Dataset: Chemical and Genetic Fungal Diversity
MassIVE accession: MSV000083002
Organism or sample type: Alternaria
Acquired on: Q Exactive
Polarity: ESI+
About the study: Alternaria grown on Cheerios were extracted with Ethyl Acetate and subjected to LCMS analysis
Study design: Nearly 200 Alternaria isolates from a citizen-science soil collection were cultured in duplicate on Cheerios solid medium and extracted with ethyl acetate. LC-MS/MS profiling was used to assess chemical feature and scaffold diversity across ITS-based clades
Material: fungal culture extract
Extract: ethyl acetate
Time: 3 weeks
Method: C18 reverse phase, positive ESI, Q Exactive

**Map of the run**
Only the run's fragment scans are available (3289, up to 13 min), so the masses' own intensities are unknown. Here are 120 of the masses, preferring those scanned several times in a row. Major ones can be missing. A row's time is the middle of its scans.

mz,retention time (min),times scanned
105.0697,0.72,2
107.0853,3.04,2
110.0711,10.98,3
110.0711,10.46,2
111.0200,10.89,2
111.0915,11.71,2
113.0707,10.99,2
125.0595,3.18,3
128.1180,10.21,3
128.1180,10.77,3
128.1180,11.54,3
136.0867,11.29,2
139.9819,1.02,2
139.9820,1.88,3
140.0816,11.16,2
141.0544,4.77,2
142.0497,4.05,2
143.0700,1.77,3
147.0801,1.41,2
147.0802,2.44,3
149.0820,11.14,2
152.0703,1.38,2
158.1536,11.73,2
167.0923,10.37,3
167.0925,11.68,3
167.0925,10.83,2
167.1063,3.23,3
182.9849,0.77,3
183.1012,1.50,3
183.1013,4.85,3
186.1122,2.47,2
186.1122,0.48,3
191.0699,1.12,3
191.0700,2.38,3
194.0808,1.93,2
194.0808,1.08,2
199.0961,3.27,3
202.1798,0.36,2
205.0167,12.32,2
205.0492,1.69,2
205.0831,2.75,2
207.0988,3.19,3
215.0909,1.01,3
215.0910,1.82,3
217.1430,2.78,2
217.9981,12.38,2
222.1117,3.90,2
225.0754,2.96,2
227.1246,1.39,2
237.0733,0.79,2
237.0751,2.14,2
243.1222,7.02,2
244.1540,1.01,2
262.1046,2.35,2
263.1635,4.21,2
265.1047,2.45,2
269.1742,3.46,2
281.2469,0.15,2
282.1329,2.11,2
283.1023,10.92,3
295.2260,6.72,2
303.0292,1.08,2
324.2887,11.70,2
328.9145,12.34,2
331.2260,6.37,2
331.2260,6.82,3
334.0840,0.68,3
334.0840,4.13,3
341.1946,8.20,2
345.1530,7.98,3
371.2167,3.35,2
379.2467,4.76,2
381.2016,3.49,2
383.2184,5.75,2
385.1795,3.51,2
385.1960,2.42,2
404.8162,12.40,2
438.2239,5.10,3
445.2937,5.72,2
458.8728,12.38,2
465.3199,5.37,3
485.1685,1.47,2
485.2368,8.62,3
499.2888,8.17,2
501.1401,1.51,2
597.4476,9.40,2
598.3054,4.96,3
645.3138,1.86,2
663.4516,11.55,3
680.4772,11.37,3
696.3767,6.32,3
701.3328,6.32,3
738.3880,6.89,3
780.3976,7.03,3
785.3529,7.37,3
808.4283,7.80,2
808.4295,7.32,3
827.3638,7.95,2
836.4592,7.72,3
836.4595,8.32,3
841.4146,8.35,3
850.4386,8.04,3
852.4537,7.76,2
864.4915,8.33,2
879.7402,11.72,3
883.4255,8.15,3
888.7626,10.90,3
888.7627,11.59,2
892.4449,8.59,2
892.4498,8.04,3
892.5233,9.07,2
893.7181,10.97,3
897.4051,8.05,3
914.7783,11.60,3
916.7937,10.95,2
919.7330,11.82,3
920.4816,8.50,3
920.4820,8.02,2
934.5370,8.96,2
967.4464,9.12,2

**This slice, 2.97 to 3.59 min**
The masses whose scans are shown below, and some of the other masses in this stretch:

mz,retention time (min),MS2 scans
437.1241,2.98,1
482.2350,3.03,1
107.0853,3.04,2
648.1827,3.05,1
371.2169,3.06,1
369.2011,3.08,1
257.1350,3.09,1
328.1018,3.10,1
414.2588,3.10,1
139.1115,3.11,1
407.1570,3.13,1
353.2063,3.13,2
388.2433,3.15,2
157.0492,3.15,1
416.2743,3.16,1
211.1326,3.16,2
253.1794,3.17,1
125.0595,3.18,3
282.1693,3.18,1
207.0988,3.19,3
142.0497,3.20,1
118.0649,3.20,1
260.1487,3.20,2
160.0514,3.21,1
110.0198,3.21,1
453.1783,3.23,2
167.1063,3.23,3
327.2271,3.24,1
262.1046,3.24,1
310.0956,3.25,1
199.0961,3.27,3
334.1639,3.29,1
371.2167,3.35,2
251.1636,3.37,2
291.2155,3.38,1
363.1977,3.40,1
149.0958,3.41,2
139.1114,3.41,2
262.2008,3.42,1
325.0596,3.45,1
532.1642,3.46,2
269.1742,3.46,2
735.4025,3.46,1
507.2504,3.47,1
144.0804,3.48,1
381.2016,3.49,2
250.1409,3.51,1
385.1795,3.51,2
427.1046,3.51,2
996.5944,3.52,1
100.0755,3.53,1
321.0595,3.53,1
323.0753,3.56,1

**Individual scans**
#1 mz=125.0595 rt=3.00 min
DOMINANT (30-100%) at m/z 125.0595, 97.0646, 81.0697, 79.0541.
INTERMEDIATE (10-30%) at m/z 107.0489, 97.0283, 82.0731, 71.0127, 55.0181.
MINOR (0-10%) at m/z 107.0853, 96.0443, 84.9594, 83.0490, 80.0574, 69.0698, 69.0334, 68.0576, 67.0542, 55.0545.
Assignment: Composition C7H9O2+; not identified further.
Peak formulas, by exact mass: m/z 125.0595 C7H9O2+ (precursor); m/z 107.0489 C7H7O+ loss of H2O; m/z 97.0646 C6H9O+ loss of CO; m/z 97.0283 C5H5O2+ loss of C2H4; m/z 83.0490 C5H7O+ loss of C2H2O; m/z 81.0697 C6H9+ loss of CO2; m/z 79.0541 C6H7+ loss of CH2O2; m/z 71.0127 C3H3O2+ loss of C4H6; m/z 69.0698 C5H9+ loss of C2O2; m/z 69.0334 C4H5O+ loss of C3H4O; m/z 67.0542 C5H7+ loss of C2H2O2; m/z 55.0545 C4H7+ loss of C3H2O2; m/z 55.0181 C3H3O+ loss of C4H6O

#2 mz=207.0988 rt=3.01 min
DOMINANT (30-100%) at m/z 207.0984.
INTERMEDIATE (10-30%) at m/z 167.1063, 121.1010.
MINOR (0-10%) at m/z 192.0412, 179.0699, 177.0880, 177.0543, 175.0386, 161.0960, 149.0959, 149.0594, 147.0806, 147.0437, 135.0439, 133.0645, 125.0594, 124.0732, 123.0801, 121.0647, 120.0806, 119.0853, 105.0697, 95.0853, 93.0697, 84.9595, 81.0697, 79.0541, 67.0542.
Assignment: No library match. No formula scored well. By mass alone: 125.0594 C7H9O2+, 123.0801 C8H11O+, 121.1010 C9H13+, 95.0853 C7H11+, 93.0697 C7H9+, 81.0697 C6H9+, 79.0541 C6H7+, 67.0542 C5H7+.

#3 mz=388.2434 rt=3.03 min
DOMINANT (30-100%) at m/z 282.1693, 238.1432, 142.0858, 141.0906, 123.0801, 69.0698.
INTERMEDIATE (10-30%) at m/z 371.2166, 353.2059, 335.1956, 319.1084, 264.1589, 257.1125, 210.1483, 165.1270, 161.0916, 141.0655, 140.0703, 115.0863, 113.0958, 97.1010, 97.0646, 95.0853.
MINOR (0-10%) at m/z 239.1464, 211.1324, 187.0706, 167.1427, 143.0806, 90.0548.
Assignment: C18H34N3O6+; most likely C18H30N2O6 as [M+NH4]+. No structure assigned.
Peak formulas, by exact mass: m/z 371.2166 C18H31N2O6+ loss of NH3; m/z 353.2059 C18H29N2O5+ loss of H2O + NH3; m/z 335.1956 C18H27N2O4+ loss of 2 H2O + NH3; m/z 282.1693 C15H24NO4+ loss of C3H10N2O2; m/z 264.1589 C15H22NO3+; m/z 257.1125 C11H17N2O5+ loss of C7H17NO; m/z 238.1432 C13H20NO3+ loss of C5H14N2O3; m/z 211.1324 C12H19O3+ loss of C6H15N3O3; m/z 210.1483 C12H20NO2+ loss of C6H14N2O4; m/z 187.0706 C7H11N2O4+; m/z 167.1427 C11H19O+; m/z 165.1270 C11H17O+; m/z 161.0916 C6H13N2O3+; m/z 143.0806 C6H11N2O2+; m/z 142.0858 C7H12NO2+; m/z 141.0906 C8H13O2+; m/z 141.0655 C6H9N2O2+; m/z 140.0703 C7H10NO2+; m/z 123.0801 C8H11O+; m/z 115.0863 C5H11N2O+; m/z 113.0958 C7H13O+; m/z 97.1010 C7H13+; m/z 97.0646 C6H9O+; m/z 95.0853 C7H11+; m/z 90.0548 C3H8NO2+; m/z 69.0698 C5H9+

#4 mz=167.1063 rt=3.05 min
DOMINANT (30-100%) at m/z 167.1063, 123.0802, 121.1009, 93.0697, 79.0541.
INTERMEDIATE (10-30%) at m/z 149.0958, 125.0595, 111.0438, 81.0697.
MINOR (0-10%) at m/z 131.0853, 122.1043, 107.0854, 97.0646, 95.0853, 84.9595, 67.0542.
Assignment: Composition C10H15O2+; not identified further.
Peak formulas, by exact mass: m/z 167.1063 C10H15O2+ (precursor); m/z 149.0958 C10H13O+ loss of H2O; m/z 131.0853 C10H11+ loss of 2 H2O; m/z 125.0595 C7H9O2+ loss of C3H6; m/z 123.0802 C8H11O+ loss of C2H4O; m/z 121.1009 C9H13+ loss of CH2O2; m/z 111.0438 C6H7O2+ loss of C4H8; m/z 107.0854 C8H11+ loss of C2H4O2; m/z 97.0646 C6H9O+ loss of C4H6O; m/z 95.0853 C7H11+ loss of C3H4O2; m/z 93.0697 C7H9+ loss of C3H6O2; m/z 81.0697 C6H9+ loss of C4H6O2; m/z 79.0541 C6H7+ loss of C4H8O2; m/z 67.0542 C5H7+ loss of C5H8O2

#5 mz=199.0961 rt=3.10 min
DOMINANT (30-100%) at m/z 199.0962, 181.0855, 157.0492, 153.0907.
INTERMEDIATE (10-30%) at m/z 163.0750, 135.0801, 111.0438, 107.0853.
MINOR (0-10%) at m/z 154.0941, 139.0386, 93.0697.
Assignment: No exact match. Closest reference: Frequentin, CCCC=CC=CC1CC(O)C(O)C(=O)C1C=O ([M+H]+ 253.1434), shifted by -54.0470 (-C4H6). Ion C10H15O4+, neutral C10H14O4. Treat the relationship as a lead only.
Peak formulas, by exact mass: m/z 199.0962 C10H15O4+ (precursor); m/z 181.0855 C10H13O3+ loss of H2O; m/z 163.0750 C10H11O2+ loss of 2 H2O; m/z 157.0492 C7H9O4+ loss of C3H6; m/z 153.0907 C9H13O2+ loss of CH2O2; m/z 139.0386 C7H7O3+ loss of C3H8O; m/z 135.0801 C9H11O+ loss of CH2O2 + H2O; m/z 111.0438 C6H7O2+ loss of C4H8O2; m/z 107.0853 C8H11+ loss of C2H4O4; m/z 93.0697 C7H9+ loss of C3H6O4

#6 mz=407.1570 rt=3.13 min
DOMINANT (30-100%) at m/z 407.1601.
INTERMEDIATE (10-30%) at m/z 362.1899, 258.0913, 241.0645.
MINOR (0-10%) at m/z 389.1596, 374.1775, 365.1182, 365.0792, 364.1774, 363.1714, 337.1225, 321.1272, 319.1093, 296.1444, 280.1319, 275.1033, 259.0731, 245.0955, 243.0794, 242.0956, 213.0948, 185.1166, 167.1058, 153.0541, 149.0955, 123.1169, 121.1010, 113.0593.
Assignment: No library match. No formula scored well. By mass alone: 153.0541 C8H9O3+, 149.0955 C10H13O+, 123.1169 C9H15+, 121.1010 C9H13+, 113.0593 C6H9O2+.

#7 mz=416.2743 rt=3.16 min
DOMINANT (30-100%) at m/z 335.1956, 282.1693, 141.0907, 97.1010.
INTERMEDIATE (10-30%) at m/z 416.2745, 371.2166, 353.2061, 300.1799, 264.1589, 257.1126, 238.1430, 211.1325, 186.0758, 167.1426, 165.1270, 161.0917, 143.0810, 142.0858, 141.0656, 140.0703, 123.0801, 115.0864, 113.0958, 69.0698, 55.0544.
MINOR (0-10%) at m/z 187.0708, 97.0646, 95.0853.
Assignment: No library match. Formula candidates: C20H38N3O6+, score 0.53. The first would be C20H37N3O6 as [M+H]+. If C20H38N3O6+: fragments: 371.2166 C18H31N2O6+, 353.2061 C18H29N2O5+, 335.1956 C18H27N2O4+, 300.1799 C15H26NO5+, 282.1693 C15H24NO4+, 257.1126 C11H17N2O5+, 238.1430 C13H20NO3+, 211.1325 C12H19O3+, 187.0708 C7H11N2O4+, 186.0758 C8H12NO4+, 167.1426 C11H19O+, 165.1270 C11H17O+, 161.0917 C6H13N2O3+, 143.0810 C6H11N2O2+, 142.0858 C7H12NO2+, 141.0907 C8H13O2+, 141.0656 C6H9N2O2+, 140.0703 C7H10NO2+, 123.0801 C8H11O+, 115.0864 C5H11N2O+, 113.0958 C7H13O+, 97.1010 C7H13+, 97.0646 C6H9O+, 95.0853 C7H11+, 69.0698 C5H9+, 55.0544 C4H7+. Losses from the precursor: C2H7N to 371.2166.

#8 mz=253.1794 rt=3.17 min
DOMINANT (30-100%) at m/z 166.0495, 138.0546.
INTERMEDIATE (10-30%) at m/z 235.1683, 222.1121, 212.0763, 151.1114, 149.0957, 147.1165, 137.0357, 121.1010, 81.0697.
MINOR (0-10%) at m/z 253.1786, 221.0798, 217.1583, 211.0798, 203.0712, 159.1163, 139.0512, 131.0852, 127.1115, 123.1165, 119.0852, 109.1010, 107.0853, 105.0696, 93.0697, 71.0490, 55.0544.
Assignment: C15H25O3+; most likely C15H24O3 as [M+H]+. No structure assigned. Some main peaks are unassigned, so the spectrum may be mixed.

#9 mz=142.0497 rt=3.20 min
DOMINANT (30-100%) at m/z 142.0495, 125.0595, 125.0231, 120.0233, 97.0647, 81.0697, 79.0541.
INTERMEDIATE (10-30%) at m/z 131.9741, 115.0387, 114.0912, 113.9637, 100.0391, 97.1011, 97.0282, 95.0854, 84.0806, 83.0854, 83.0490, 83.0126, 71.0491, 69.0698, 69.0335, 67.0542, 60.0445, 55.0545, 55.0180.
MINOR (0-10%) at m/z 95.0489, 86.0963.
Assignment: Ion formula probably C6H8NO3+. This scan alone may not settle the call.

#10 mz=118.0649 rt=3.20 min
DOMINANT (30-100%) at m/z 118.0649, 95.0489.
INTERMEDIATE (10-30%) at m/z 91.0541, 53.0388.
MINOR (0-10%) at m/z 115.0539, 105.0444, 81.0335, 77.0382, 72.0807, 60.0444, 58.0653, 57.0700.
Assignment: Ion formula probably C8H8N+.

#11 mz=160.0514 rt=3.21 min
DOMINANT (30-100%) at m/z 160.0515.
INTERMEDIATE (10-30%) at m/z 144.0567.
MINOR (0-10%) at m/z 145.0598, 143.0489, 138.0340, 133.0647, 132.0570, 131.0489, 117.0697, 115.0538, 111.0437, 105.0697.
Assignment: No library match. No formula scored well. Losses from the precursor: CO to 132.0570. By mass alone: 115.0538 C9H7+.

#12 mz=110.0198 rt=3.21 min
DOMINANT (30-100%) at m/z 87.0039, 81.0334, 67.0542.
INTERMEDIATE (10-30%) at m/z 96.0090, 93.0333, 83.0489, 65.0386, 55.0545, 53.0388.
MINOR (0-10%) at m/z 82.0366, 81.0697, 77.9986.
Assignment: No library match. No formula scored well. By mass alone: 65.0386 C5H5+.

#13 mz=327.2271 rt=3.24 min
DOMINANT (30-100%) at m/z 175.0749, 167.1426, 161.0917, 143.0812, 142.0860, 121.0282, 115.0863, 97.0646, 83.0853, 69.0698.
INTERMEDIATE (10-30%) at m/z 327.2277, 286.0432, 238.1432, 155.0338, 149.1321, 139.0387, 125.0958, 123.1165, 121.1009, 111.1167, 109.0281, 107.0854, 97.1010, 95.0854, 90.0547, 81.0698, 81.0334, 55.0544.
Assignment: Ion formula probably C17H31N2O4+.
Peak formulas, by exact mass: m/z 327.2277 C17H31N2O4+ (precursor); m/z 238.1432 C13H20NO3+ loss of C4H11NO; m/z 175.0749 C11H11O2+; m/z 167.1426 C11H19O+ loss of C6H12N2O3; m/z 161.0917 C6H13N2O3+ loss of C11H18O; m/z 155.0338 C7H7O4+ loss of C10H24N2; m/z 149.1321 C11H17+ loss of C6H14N2O4; m/z 143.0812 C6H11N2O2+ loss of C11H20O2; m/z 142.0860 C7H12NO2+ loss of C10H19NO2; m/z 139.0387 C7H7O3+ loss of C10H24N2O; m/z 125.0958 C8H13O+; m/z 123.1165 C9H15+; m/z 121.1009 C9H13+; m/z 121.0282 C7H5O2+; m/z 115.0863 C5H11N2O+; m/z 111.1167 C8H15+; m/z 109.0281 C6H5O2+; m/z 107.0854 C8H11+; m/z 97.1010 C7H13+; m/z 97.0646 C6H9O+; m/z 95.0854 C7H11+; m/z 90.0547 C3H8NO2+; m/z 83.0853 C6H11+; m/z 81.0698 C6H9+; m/z 81.0334 C5H5O+; m/z 69.0698 C5H9+; m/z 55.0544 C4H7+

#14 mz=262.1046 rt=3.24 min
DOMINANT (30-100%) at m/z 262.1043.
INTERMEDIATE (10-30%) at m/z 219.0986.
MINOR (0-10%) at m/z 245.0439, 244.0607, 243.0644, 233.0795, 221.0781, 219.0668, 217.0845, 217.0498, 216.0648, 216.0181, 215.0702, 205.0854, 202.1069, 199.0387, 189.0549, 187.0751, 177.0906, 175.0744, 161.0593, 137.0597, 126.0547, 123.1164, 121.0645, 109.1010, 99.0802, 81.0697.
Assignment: Ion formula probably C12H17NNaO4+. This scan alone may not settle the call.
Peak formulas, by exact mass: m/z 262.1043 C12H17NNaO4+ (precursor); m/z 221.0781 C10H14NaO4+ loss of C2H3N; m/z 219.0986 C11H16NaO3+ loss of HNCO; m/z 205.0854 C12H13O3+; m/z 202.1069 C9H16NO4+ loss of C3HNa; m/z 189.0549 C11H9O3+; m/z 187.0751 C12H11O2+; m/z 177.0906 C11H13O2+ loss of CH4NNaO2; m/z 175.0744 C11H11O2+; m/z 161.0593 C10H9O2+; m/z 137.0597 C8H9O2+ loss of C4H8NNaO2; m/z 126.0547 C6H8NO2+ loss of C6H9NaO2; m/z 123.1164 C9H15+ loss of C3H2NNaO4; m/z 121.0645 C8H9O+ loss of C4H8NNaO3; m/z 109.1010 C8H13+ loss of C4H4NNaO4; m/z 99.0802 C6H11O+ loss of C6H6NNaO3; m/z 81.0697 C6H9+ loss of C6H8NNaO4

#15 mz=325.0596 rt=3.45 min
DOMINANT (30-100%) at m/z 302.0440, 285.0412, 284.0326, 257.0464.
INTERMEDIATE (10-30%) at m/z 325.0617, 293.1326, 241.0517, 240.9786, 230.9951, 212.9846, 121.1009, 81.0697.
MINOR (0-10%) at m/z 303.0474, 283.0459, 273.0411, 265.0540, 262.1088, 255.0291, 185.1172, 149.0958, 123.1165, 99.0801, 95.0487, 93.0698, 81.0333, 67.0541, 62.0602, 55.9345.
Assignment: Likely iron adduct ion: FeC13H19NO5+.

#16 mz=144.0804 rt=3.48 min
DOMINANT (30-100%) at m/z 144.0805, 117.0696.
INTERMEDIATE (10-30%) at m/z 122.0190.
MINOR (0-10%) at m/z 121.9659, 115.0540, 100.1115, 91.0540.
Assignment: Composition C10H10N+; not identified further.
Peak formulas, by exact mass: m/z 144.0805 C10H10N+ (precursor); m/z 117.0696 C9H9+ loss of HCN; m/z 115.0540 C9H7+ loss of CH3N; m/z 91.0540 C7H7+ loss of C3H3N

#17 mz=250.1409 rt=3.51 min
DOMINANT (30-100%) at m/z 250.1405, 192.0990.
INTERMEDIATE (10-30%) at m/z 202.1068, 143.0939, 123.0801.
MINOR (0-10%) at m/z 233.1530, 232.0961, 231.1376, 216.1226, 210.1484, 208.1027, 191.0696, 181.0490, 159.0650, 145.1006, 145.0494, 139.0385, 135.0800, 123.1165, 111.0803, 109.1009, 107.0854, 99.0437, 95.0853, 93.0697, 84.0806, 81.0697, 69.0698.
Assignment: Composition C12H21NNaO3+; not identified further. Another ion of the same compound would help confirm this.
Peak formulas, by exact mass: m/z 250.1405 C12H21NNaO3+ (precursor); m/z 210.1484 C12H20NO2+ loss of HNaO; m/z 192.0990 C9H15NNaO2+ loss of C3H6O; m/z 145.1006 C11H13+; m/z 139.0385 C7H7O3+; m/z 135.0800 C9H11O+; m/z 123.1165 C9H15+ loss of C3H6NNaO3; m/z 123.0801 C8H11O+ loss of C4H10NNaO2; m/z 111.0803 C7H11O+ loss of C5H10NNaO2; m/z 109.1009 C8H13+ loss of C4H8NNaO3; m/z 107.0854 C8H11+ loss of C4H10NNaO3; m/z 99.0437 C5H7O2+ loss of C7H14NNaO; m/z 95.0853 C7H11+ loss of C5H10NNaO3; m/z 93.0697 C7H9+ loss of C5H12NNaO3; m/z 84.0806 C5H10N+ loss of C7H11NaO3; m/z 81.0697 C6H9+ loss of C6H12NNaO3; m/z 69.0698 C5H9+ loss of C7H12NNaO3

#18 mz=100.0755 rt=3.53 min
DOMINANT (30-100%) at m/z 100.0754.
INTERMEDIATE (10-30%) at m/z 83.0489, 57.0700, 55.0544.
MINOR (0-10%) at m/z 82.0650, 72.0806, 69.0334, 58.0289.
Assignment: Composition C5H10NO+; not identified further.
Peak formulas, by exact mass: m/z 100.0754 C5H10NO+ (precursor); m/z 83.0489 C5H7O+ loss of NH3; m/z 82.0650 C5H8N+ loss of H2O; m/z 72.0806 C4H10N+ loss of CO; m/z 69.0334 C4H5O+ loss of CH5N; m/z 58.0289 C2H4NO+ loss of C3H6; m/z 57.0700 C4H9+ loss of HNCO; m/z 55.0544 C4H7+ loss of CH3NO

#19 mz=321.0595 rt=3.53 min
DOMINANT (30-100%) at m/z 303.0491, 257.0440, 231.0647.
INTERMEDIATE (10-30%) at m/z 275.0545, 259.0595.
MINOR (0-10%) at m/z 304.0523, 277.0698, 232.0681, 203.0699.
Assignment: C15H13O8+; most likely C15H12O8 as [M+H]+. No structure assigned.
Peak formulas, by exact mass: m/z 303.0491 C15H11O7+ loss of H2O; m/z 277.0698 C14H13O6+ loss of CO2; m/z 275.0545 C14H11O6+ loss of CH2O2; m/z 259.0595 C14H11O5+ loss of CH2O3; m/z 257.0440 C14H9O5+ loss of CH2O2 + H2O; m/z 231.0647 C13H11O4+ loss of C2H2O4; m/z 203.0699 C12H11O3+ loss of C3H2O5

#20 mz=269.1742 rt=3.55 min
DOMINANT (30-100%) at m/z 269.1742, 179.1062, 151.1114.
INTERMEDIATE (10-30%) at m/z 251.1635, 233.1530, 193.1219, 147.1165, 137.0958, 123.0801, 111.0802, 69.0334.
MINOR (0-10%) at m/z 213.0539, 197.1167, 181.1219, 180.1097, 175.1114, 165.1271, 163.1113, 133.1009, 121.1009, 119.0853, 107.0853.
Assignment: Composition C15H25O4+; not identified further.
Peak formulas, by exact mass: m/z 269.1742 C15H25O4+ (precursor); m/z 251.1635 C15H23O3+ loss of H2O; m/z 233.1530 C15H21O2+ loss of 2 H2O; m/z 197.1167 C11H17O3+ loss of C4H8O; m/z 193.1219 C12H17O2+ loss of C3H8O2; m/z 181.1219 C11H17O2+ loss of C4H8O2; m/z 179.1062 C11H15O2+ loss of C4H10O2; m/z 175.1114 C12H15O+; m/z 165.1271 C11H17O+ loss of C4H8O3; m/z 163.1113 C11H15O+ loss of C4H10O3; m/z 151.1114 C10H15O+ loss of C5H10O3; m/z 147.1165 C11H15+ loss of C4H10O4; m/z 137.0958 C9H13O+ loss of C6H12O3; m/z 133.1009 C10H13+ loss of C5H12O4; m/z 123.0801 C8H11O+ loss of C7H14O3; m/z 121.1009 C9H13+ loss of C6H12O4; m/z 119.0853 C9H11+ loss of C6H14O4; m/z 111.0802 C7H11O+ loss of C8H14O3; m/z 107.0853 C8H11+ loss of C7H14O4; m/z 69.0334 C4H5O+

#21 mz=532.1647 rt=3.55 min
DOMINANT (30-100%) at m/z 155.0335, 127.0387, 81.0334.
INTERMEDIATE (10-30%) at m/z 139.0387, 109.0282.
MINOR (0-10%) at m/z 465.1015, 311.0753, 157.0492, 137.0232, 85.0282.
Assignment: C22H30NO14+; most likely C22H26O14 as [M+NH4]+. No structure assigned.
Peak formulas, by exact mass: m/z 465.1015 C21H21O12+; m/z 311.0753 C14H15O8+; m/z 157.0492 C7H9O4+; m/z 155.0335 C7H7O4+; m/z 139.0387 C7H7O3+; m/z 137.0232 C7H5O3+; m/z 127.0387 C6H7O3+; m/z 109.0282 C6H5O2+; m/z 85.0282 C4H5O2+; m/z 81.0334 C5H5O+

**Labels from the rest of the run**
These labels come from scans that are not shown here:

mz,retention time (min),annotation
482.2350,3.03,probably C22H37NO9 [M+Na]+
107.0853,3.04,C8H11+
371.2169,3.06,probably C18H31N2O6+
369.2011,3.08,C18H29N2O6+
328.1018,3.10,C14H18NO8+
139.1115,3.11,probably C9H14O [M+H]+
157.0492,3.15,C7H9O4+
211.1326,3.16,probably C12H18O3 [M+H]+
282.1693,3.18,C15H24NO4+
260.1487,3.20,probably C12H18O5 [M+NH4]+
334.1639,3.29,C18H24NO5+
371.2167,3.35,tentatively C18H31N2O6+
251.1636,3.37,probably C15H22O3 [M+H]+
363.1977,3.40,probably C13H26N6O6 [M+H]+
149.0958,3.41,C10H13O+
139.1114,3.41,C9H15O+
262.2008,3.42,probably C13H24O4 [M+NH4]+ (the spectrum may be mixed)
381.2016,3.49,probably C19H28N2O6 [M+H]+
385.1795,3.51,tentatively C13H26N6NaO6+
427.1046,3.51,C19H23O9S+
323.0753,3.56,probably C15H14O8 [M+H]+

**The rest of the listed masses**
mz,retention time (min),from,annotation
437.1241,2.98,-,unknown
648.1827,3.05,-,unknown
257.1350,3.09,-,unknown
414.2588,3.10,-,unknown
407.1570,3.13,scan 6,unknown
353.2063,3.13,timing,probably [M+H-H2O]+ of the molecule that gives 388.2433 (C18H30N2O6)
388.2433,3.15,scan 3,probably C18H30N2O6 [M+NH4]+
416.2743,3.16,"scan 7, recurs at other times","unknown (perhaps background, or a peak's tail)"
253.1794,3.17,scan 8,probably C15H24O3 [M+H]+ (the spectrum may be mixed)
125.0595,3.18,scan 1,C7H9O2+
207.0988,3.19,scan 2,unknown
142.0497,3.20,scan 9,tentatively C6H8NO3+
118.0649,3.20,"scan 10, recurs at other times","tentatively C8H8N+ (perhaps background, or a peak's tail)"
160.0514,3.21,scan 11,unknown
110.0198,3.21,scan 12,unknown
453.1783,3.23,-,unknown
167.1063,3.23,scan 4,C10H15O2+
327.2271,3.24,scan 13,tentatively C17H31N2O4+
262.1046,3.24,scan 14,tentatively C12H17NNaO4+
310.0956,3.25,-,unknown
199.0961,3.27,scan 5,probably C10H14O4 [M+H]+
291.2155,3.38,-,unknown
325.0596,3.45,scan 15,probably an iron adduct ion
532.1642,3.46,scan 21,probably C22H26O14 [M+NH4]+
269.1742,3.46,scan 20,C15H25O4+
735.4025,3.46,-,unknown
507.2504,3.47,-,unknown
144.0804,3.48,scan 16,C10H10N+
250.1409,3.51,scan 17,probably C12H21NNaO3+
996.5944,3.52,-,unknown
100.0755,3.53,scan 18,C5H10NO+
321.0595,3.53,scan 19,probably C15H12O8 [M+H]+

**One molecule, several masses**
- At 3.15 min, 2 masses probably come from one molecule, C18H30N2O6: 388.2433 [M+NH4]+ and 353.2063 [M+H-H2O]+.